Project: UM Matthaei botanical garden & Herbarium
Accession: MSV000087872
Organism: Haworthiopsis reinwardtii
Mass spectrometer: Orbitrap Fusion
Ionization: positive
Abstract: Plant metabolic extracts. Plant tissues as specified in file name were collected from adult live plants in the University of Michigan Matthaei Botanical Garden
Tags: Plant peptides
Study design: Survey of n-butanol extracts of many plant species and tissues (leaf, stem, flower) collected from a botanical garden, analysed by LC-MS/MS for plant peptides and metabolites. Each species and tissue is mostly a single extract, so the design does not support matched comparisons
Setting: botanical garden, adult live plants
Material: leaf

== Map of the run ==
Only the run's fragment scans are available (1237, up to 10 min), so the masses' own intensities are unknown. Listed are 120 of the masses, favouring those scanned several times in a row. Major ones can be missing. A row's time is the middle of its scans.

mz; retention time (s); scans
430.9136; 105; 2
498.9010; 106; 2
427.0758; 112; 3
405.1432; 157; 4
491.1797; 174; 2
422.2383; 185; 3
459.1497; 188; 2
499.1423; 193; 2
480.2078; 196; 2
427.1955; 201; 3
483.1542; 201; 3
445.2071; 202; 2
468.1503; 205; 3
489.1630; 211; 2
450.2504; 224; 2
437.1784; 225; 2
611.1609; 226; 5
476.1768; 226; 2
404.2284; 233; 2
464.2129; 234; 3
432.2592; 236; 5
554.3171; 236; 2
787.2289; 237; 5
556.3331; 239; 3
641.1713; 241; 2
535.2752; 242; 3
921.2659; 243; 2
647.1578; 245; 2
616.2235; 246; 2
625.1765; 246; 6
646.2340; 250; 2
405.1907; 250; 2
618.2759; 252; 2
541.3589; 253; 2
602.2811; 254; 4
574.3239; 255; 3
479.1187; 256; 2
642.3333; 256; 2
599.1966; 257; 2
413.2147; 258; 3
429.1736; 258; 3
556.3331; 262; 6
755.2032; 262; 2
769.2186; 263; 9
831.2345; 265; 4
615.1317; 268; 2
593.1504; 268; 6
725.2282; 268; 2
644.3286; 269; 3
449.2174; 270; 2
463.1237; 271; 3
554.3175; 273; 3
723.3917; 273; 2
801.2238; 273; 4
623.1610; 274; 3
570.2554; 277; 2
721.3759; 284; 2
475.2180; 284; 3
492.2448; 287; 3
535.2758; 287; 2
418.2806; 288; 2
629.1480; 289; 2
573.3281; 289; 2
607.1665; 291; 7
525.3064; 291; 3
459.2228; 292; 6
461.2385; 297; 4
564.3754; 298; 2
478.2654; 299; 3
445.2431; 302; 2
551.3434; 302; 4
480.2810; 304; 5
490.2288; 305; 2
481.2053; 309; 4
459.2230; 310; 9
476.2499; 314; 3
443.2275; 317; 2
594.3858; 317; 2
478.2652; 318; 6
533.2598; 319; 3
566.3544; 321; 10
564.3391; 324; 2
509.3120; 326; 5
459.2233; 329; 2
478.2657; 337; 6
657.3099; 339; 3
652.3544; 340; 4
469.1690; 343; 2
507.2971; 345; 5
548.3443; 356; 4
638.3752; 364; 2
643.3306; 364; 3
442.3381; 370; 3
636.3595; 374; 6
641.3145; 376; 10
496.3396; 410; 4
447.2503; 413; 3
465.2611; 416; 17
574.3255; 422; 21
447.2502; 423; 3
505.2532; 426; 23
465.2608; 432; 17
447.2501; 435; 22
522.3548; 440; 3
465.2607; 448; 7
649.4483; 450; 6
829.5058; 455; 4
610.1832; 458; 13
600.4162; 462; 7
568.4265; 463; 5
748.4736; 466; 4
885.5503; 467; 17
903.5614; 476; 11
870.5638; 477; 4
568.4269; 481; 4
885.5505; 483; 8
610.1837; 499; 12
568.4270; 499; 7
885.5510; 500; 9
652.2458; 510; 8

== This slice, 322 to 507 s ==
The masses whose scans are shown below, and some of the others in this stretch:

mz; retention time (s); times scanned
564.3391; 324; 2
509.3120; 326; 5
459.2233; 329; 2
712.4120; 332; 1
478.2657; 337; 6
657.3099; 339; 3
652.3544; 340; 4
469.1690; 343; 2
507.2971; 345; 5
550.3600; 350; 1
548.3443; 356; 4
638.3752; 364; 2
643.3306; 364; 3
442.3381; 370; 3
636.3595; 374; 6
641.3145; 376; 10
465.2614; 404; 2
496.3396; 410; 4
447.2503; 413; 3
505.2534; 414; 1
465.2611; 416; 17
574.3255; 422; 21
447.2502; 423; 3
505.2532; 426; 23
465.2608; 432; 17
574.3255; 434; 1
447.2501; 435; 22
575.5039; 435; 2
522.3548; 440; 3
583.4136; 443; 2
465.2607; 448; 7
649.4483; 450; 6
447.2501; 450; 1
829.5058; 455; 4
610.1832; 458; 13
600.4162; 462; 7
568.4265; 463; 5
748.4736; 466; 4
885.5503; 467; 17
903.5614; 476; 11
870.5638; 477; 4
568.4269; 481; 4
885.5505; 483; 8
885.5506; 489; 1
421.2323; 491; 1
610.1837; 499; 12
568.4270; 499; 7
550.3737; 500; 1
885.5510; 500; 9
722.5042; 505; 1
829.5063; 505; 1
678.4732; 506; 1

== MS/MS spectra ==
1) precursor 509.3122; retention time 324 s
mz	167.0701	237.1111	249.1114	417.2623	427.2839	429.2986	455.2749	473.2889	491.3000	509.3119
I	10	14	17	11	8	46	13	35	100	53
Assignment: Ranked ion formulas (unconfirmed): C28H45O8+, score 0.86. If C28H45O8+: fragments: 491.3000 C28H43O7+, 473.2889 C28H41O6+, 429.2986 C27H41O4+, 427.2839 C27H39O4+, 417.2623 C25H37O5+, 249.1114 C14H17O4+, 237.1111 C13H17O4+, 167.0701 C9H11O3+.

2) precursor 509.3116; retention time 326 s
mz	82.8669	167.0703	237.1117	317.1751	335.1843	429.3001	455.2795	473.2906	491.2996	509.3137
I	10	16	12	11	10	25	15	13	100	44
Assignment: Losses from the precursor: 2 H2O to 473.2906, 3 H2O to 455.2795.

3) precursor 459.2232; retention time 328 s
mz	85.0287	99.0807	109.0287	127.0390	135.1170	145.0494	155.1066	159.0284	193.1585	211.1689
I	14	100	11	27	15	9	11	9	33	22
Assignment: Ion C22H35O10+, likely [M+H]+ of C22H34O10; structure open.
Fragment ions:
- 211.1689 C13H23O2+
- 193.1585 C13H21O+
- 159.0284 C6H7O5+
- 155.1066 C9H15O2+
- 145.0494 C6H9O4+
- 135.1170 C10H15+
- 127.0390 C6H7O3+
- 109.0287 C6H5O2+
- 99.0807 C6H11O+
- 85.0287 C4H5O2+

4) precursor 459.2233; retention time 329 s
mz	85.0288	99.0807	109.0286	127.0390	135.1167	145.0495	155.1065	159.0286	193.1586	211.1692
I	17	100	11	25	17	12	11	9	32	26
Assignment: Ion C22H35O10+, likely [M+H]+ of C22H34O10; structure open.
Fragment ions:
- 211.1692 C13H23O2+
- 193.1586 C13H21O+
- 159.0286 C6H7O5+
- 155.1065 C9H15O2+
- 145.0495 C6H9O4+
- 135.1167 C10H15+
- 127.0390 C6H7O3+
- 109.0286 C6H5O2+
- 99.0807 C6H11O+
- 85.0288 C4H5O2+

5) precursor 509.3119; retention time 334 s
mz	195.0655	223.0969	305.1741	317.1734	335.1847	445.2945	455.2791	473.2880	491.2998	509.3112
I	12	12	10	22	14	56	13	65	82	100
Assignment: Level 4: C28H45O8+.
Fragment ions:
- 509.3112 precursor
- 491.2998 C28H43O7+
- 473.2880 C28H41O6+
- 455.2791 C28H39O5+
- 445.2945 C27H41O5+
- 335.1847 C19H27O5+
- 317.1734 C19H25O4+
- 305.1741 C18H25O4+
- 223.0969 C12H15O4+
- 195.0655 C10H11O4+

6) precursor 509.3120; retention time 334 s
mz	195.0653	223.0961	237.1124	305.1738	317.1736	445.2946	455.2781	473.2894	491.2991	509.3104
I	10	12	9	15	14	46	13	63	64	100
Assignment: Formula only (level 4): ion C28H45O8+; adduct uncertain.
Fragment ions:
- 509.3104 precursor
- 491.2991 C28H43O7+
- 473.2894 C28H41O6+
- 455.2781 C28H39O5+
- 445.2946 C27H41O5+
- 317.1736 C19H25O4+
- 305.1738 C18H25O4+
- 237.1124 C13H17O4+
- 223.0961 C12H15O4+
- 195.0653 C10H11O4+

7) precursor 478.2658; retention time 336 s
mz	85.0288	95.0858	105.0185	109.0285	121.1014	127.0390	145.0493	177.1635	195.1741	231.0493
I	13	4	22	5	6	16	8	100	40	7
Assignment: Ion C22H40NO10+, likely [M+NH4]+ of C22H36O10; structure open.
Fragment ions:
- 231.0493 C9H11O7+
- 195.1741 C13H23O+
- 177.1635 C13H21+
- 145.0493 C6H9O4+
- 127.0390 C6H7O3+
- 121.1014 C9H13+
- 109.0285 C6H5O2+
- 105.0185 C3H5O4+
- 95.0858 C7H11+
- 85.0288 C4H5O2+

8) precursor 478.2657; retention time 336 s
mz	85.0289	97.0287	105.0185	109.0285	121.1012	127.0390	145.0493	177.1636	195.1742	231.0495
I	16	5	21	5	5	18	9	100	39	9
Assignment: Ion C22H40NO10+, likely [M+NH4]+ of C22H36O10; structure open.
Fragment ions:
- 231.0495 C9H11O7+
- 195.1742 C13H23O+
- 177.1636 C13H21+
- 145.0493 C6H9O4+
- 127.0390 C6H7O3+
- 121.1012 C9H13+
- 109.0285 C6H5O2+
- 105.0185 C3H5O4+
- 97.0287 C5H5O2+
- 85.0289 C4H5O2+

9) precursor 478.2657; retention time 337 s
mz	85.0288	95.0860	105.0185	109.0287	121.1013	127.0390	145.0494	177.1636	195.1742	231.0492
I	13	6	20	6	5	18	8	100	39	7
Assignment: Ion C22H40NO10+, likely [M+NH4]+ of C22H36O10; structure open.
Fragment ions:
- 231.0492 C9H11O7+
- 195.1742 C13H23O+
- 177.1636 C13H21+
- 145.0494 C6H9O4+
- 127.0390 C6H7O3+
- 121.1013 C9H13+
- 109.0287 C6H5O2+
- 105.0185 C3H5O4+
- 95.0860 C7H11+
- 85.0288 C4H5O2+

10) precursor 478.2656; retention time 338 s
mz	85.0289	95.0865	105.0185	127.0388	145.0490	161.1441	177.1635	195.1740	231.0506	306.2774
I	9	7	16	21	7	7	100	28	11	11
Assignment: Ion C22H40NO10+, likely [M+NH4]+ of C22H36O10; structure open.
Fragment ions:
- 231.0506 C9H11O7+
- 195.1740 C13H23O+
- 177.1635 C13H21+
- 145.0490 C6H9O4+
- 127.0388 C6H7O3+
- 105.0185 C3H5O4+
- 95.0865 C7H11+
- 85.0289 C4H5O2+

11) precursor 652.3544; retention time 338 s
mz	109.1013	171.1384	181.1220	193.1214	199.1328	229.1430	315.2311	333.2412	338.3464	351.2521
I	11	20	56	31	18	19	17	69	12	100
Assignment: Small ions: 171.1384 C10H19O2+, 109.1013 C8H13+.

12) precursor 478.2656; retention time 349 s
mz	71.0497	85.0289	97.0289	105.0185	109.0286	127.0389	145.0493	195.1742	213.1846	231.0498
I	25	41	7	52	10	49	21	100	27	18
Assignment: Ion C22H40NO10+, likely [M+NH4]+ of C22H36O10; structure open.
Fragment ions:
- 231.0498 C9H11O7+
- 213.1846 C13H25O2+
- 195.1742 C13H23O+
- 145.0493 C6H9O4+
- 127.0389 C6H7O3+
- 109.0286 C6H5O2+
- 105.0185 C3H5O4+
- 97.0289 C5H5O2+
- 85.0289 C4H5O2+
- 71.0497 C4H7O+

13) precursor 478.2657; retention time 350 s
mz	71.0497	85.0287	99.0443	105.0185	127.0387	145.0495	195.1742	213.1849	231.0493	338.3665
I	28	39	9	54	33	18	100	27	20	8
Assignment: Ion C22H40NO10+, likely [M+NH4]+ of C22H36O10; structure open. Likely class: Prenol lipids.
Fragment ions:
- 231.0493 C9H11O7+
- 213.1849 C13H25O2+
- 195.1742 C13H23O+
- 145.0495 C6H9O4+
- 127.0387 C6H7O3+
- 105.0185 C3H5O4+
- 99.0443 C5H7O2+
- 85.0287 C4H5O2+
- 71.0497 C4H7O+

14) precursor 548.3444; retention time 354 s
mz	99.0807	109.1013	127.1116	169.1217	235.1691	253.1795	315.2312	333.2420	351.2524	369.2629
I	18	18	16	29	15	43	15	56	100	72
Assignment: Ion C27H50NO10+, likely [M+NH4]+ of C27H46O10; structure open.
Fragment ions:
- 369.2629 C21H37O5+
- 351.2524 C21H35O4+
- 253.1795 C15H25O3+
- 235.1691 C15H23O2+
- 169.1217 C10H17O2+
- 127.1116 C8H15O+
- 109.1013 C8H13+
- 99.0807 C6H11O+

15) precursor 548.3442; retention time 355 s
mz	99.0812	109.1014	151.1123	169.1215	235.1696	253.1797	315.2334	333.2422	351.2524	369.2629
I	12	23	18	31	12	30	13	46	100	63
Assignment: Ion C27H50NO10+, likely [M+NH4]+ of C27H46O10; structure open.
Fragment ions:
- 369.2629 C21H37O5+
- 351.2524 C21H35O4+
- 253.1797 C15H25O3+
- 235.1696 C15H23O2+
- 169.1215 C10H17O2+
- 151.1123 C10H15O+
- 109.1014 C8H13+
- 99.0812 C6H11O+

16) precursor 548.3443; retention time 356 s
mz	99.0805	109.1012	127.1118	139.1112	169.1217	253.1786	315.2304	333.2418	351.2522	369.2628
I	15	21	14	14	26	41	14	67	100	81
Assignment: Ion C27H50NO10+, likely [M+NH4]+ of C27H46O10; structure open.
Fragment ions:
- 369.2628 C21H37O5+
- 351.2522 C21H35O4+
- 169.1217 C10H17O2+
- 139.1112 C9H15O+
- 127.1118 C8H15O+
- 109.1012 C8H13+
- 99.0805 C6H11O+

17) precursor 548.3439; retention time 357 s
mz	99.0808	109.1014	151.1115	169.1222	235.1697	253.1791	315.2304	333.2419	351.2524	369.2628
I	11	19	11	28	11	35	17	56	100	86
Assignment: Ion C27H50NO10+, likely [M+NH4]+ of C27H46O10; structure open.
Fragment ions:
- 369.2628 C21H37O5+
- 351.2524 C21H35O4+
- 253.1791 C15H25O3+
- 235.1697 C15H23O2+
- 169.1222 C10H17O2+
- 151.1115 C10H15O+
- 109.1014 C8H13+
- 99.0808 C6H11O+

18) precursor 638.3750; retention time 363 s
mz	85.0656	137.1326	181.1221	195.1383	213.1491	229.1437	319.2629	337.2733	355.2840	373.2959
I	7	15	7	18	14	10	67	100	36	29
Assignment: Ranked ion formulas (unconfirmed): C30H56NO13+, score 0.63. The first would be C30H52O13 as [M+NH4]+. If C30H56NO13+: assigned ions: 373.2959 C21H41O5+, 355.2840 C21H39O4+, 337.2733 C21H37O3+, 319.2629 C21H35O2+, 229.1437 C12H21O4+, 213.1491 C12H21O3+, 195.1383 C12H19O2+, 181.1221 C11H17O2+, 137.1326 C10H17+, 85.0656 C5H9O+.

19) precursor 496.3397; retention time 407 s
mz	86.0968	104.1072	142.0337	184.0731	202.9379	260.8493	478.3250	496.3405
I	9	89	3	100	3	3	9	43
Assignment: Fragments are those of a lysophosphatidylcholine. Mass fits LPC 16:0, C24H50NO7P, as [M+H]+.
Fragment ions:
- 496.3405 precursor
- 184.0731 C5H15NO4P+
- 104.1072 C5H14NO+
- 86.0968 C5H12N+

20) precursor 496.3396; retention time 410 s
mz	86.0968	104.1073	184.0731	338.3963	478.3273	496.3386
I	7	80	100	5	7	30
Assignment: Level 3: LPC 16:0 | C24H50NO7P | [M+H]+.
Fragment ions:
- 496.3386 precursor
- 478.3273 C24H49NO6P+
- 184.0731 C5H15NO4P+
- 104.1073 C5H14NO+
- 86.0968 C5H12N+

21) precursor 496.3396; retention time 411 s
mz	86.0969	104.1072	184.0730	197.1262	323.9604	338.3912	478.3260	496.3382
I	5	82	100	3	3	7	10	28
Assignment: LPC 16:0, C24H50NO7P, [M+H]+; lysophosphatidylcholine by its class-specific fragments.
Fragment ions:
- 496.3382 precursor
- 184.0730 C5H15NO4P+
- 104.1072 C5H14NO+
- 86.0969 C5H12N+

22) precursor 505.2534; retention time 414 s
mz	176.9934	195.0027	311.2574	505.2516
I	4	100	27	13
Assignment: Ion C22H43NaO9P+, likely [M+Na]+ of C22H43O9P; structure open. Likely class: Glycerophospholipids.
Fragment ions:
- 505.2516 precursor
- 195.0027 C3H9NaO6P+
- 176.9934 C3H7NaO5P+

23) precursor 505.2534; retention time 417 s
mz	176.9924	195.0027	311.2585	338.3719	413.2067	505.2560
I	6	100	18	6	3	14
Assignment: Ion C22H43NaO9P+, likely [M+Na]+ of C22H43O9P; structure open. Likely class: Glycerophospholipids.
Fragment ions:
- 505.2560 precursor
- 311.2585 C19H35O3+
- 195.0027 C3H9NaO6P+
- 176.9924 C3H7NaO5P+

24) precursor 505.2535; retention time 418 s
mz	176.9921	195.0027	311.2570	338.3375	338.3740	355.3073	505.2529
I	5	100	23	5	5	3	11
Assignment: Ion C22H43NaO9P+, likely [M+Na]+ of C22H43O9P; structure open. Likely class: Glycerophospholipids.
Fragment ions:
- 505.2529 precursor
- 195.0027 C3H9NaO6P+
- 176.9921 C3H7NaO5P+

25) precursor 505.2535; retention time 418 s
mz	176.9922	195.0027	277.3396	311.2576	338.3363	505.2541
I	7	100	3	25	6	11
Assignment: Ion C22H43NaO9P+, likely [M+Na]+ of C22H43O9P; structure open. Likely class: Glycerophospholipids.
Fragment ions:
- 505.2541 precursor
- 195.0027 C3H9NaO6P+
- 176.9922 C3H7NaO5P+

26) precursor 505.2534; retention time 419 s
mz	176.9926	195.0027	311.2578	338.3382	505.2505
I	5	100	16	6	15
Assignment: Ion C22H43NaO9P+, likely [M+Na]+ of C22H43O9P; structure open.
Fragment ions:
- 505.2505 precursor
- 311.2578 C19H35O3+
- 195.0027 C3H9NaO6P+
- 176.9926 C3H7NaO5P+

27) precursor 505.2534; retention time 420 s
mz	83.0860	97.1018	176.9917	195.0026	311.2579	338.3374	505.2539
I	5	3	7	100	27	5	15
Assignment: Ion C22H43NaO9P+, likely [M+Na]+ of C22H43O9P; structure open. Likely class: Glycerophospholipids.
Fragment ions:
- 505.2539 precursor
- 311.2579 C19H35O3+
- 195.0026 C3H9NaO6P+
- 176.9917 C3H7NaO5P+
- 83.0860 C6H11+

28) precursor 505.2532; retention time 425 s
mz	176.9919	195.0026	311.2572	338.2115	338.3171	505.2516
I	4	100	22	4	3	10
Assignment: Ion C22H43NaO9P+, likely [M+Na]+ of C22H43O9P; structure open. Likely class: Glycerophospholipids.
Fragment ions:
- 505.2516 precursor
- 195.0026 C3H9NaO6P+

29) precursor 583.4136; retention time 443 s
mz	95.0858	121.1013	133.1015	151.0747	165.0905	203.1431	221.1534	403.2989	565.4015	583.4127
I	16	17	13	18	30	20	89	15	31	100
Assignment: Ion C40H55O3+, likely [M+H]+ of C40H54O3; structure open. Likely class: Prenol lipids.
Fragment ions:
- 583.4127 precursor
- 403.2989 C29H39O+
- 221.1534 C14H21O2+
- 203.1431 C14H19O+
- 165.0905 C10H13O2+
- 151.0747 C9H11O2+
- 133.1015 C10H13+
- 121.1013 C9H13+
- 95.0858 C7H11+

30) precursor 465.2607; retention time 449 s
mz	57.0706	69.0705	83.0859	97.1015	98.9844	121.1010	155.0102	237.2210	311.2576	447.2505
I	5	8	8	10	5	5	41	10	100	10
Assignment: A weak lead: LPG 16:1, C22H43O9P, [M+H-H2O]+.
Fragment ions:
- 447.2505 C22H40O7P+
- 311.2576 C19H35O3+
- 237.2210 C16H29O+
- 155.0102 C3H8O5P+
- 121.1010 C9H13+
- 98.9844 H4O4P+
- 97.1015 C7H13+
- 83.0859 C6H11+
- 69.0705 C5H9+
- 57.0706 C4H9+

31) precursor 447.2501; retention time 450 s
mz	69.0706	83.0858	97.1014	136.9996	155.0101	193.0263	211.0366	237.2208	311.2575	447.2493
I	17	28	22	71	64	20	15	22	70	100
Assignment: Comes out with scan 30, and the two masses fit one molecule, C22H43O9P, as [M+H-H2O]+ there and [M+H-2H2O]+ here. The ion is then C22H40O7P+.
Fragment ions:
- 447.2493 precursor
- 311.2575 C19H35O3+
- 237.2208 C16H29O+
- 211.0366 C6H12O6P+
- 193.0263 C6H10O5P+
- 155.0101 C3H8O5P+
- 136.9996 C3H6O4P+
- 97.1014 C7H13+
- 83.0858 C6H11+
- 69.0706 C5H9+

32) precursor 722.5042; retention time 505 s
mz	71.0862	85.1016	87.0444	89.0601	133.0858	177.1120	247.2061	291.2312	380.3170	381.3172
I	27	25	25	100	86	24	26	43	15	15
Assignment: Ion formula C37H72NO12+; adduct and structure open. Likely class: Phenol ethers.
Fragment ions:
- 381.3172 C27H41O+
- 380.3170 C23H42NO3+
- 291.2312 C19H31O2+
- 247.2061 C17H27O+
- 177.1120 C8H17O4+
- 133.0858 C6H13O3+
- 89.0601 C4H9O2+
- 87.0444 C4H7O2+
- 85.1016 C6H13+
- 71.0862 C5H11+

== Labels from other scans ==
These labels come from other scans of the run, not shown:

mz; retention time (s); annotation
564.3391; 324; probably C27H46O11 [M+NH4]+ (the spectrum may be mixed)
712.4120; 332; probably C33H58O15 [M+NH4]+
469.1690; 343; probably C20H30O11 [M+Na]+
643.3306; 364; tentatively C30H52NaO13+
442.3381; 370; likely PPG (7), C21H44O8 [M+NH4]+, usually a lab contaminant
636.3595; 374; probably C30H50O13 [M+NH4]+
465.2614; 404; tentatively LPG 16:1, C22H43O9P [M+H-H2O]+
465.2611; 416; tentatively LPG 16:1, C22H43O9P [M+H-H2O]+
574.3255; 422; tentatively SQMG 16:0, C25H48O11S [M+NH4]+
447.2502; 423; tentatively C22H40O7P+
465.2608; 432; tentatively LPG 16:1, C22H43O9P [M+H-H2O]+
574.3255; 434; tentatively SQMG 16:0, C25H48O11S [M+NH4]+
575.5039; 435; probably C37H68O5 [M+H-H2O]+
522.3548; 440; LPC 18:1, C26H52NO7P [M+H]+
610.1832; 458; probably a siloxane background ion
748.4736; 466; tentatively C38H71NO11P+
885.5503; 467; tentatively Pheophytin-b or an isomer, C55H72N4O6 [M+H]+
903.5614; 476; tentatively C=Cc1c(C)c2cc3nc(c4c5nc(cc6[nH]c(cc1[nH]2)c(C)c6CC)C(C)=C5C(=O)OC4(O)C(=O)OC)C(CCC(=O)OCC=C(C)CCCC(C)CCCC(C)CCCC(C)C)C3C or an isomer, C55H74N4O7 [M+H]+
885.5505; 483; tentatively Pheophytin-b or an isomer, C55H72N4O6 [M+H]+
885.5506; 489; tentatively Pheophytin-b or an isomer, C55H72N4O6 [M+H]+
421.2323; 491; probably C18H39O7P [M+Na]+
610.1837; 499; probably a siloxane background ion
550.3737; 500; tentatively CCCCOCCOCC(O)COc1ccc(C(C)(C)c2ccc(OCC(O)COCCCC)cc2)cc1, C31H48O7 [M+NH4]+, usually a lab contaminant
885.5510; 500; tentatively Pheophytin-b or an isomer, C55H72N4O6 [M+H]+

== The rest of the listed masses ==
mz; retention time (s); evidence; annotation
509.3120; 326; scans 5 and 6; C28H45O8+
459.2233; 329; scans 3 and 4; probably C22H34O10 [M+H]+
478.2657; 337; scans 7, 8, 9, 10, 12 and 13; probably C22H36O10 [M+NH4]+
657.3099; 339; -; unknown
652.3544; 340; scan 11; unknown
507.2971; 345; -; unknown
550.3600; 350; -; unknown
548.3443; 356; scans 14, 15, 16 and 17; probably C27H46O10 [M+NH4]+
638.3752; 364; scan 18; unknown
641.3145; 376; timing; probably [M+Na]+ of the molecule that gives 636.3595 (C30H50O13)
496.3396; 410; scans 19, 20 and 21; LPC 16:0, C24H50NO7P [M+H]+
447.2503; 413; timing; probably [M+H-2H2O]+ of the molecule that gives 465.2611 (tentatively LPG 16:1)
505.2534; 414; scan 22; probably C22H43O9P [M+Na]+
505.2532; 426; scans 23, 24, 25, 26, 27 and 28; probably C22H43O9P [M+Na]+
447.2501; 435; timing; probably [M+H-2H2O]+ of the molecule that gives 465.2608 (tentatively LPG 16:1)
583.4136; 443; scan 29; probably C40H54O3 [M+H]+
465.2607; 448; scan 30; tentatively LPG 16:1, C22H43O9P [M+H-H2O]+
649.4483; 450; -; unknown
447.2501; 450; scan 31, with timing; probably [M+H-2H2O]+ of the molecule that gives 465.2607 (tentatively LPG 16:1)
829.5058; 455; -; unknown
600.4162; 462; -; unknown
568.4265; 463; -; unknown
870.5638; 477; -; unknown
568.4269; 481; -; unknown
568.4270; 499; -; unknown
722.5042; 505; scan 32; C37H72NO12+
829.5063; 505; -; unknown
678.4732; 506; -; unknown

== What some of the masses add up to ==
- At 374 s, 2 masses probably come from one molecule, C30H50O13: 636.3595 [M+NH4]+ and 641.3145 [M+Na]+.
- At 416 s, 2 masses probably come from one molecule, tentatively LPG 16:1 (C22H43O9P): 465.2611 [M+H-H2O]+ and 447.2503 [M+H-2H2O]+.
- At 432 s, 2 masses probably come from one molecule, tentatively LPG 16:1 (C22H43O9P): 465.2608 [M+H-H2O]+ and 447.2501 [M+H-2H2O]+.
- At 448 s, 2 masses probably come from one molecule, tentatively LPG 16:1 (C22H43O9P): 465.2607 [M+H-H2O]+ and 447.2501 [M+H-2H2O]+.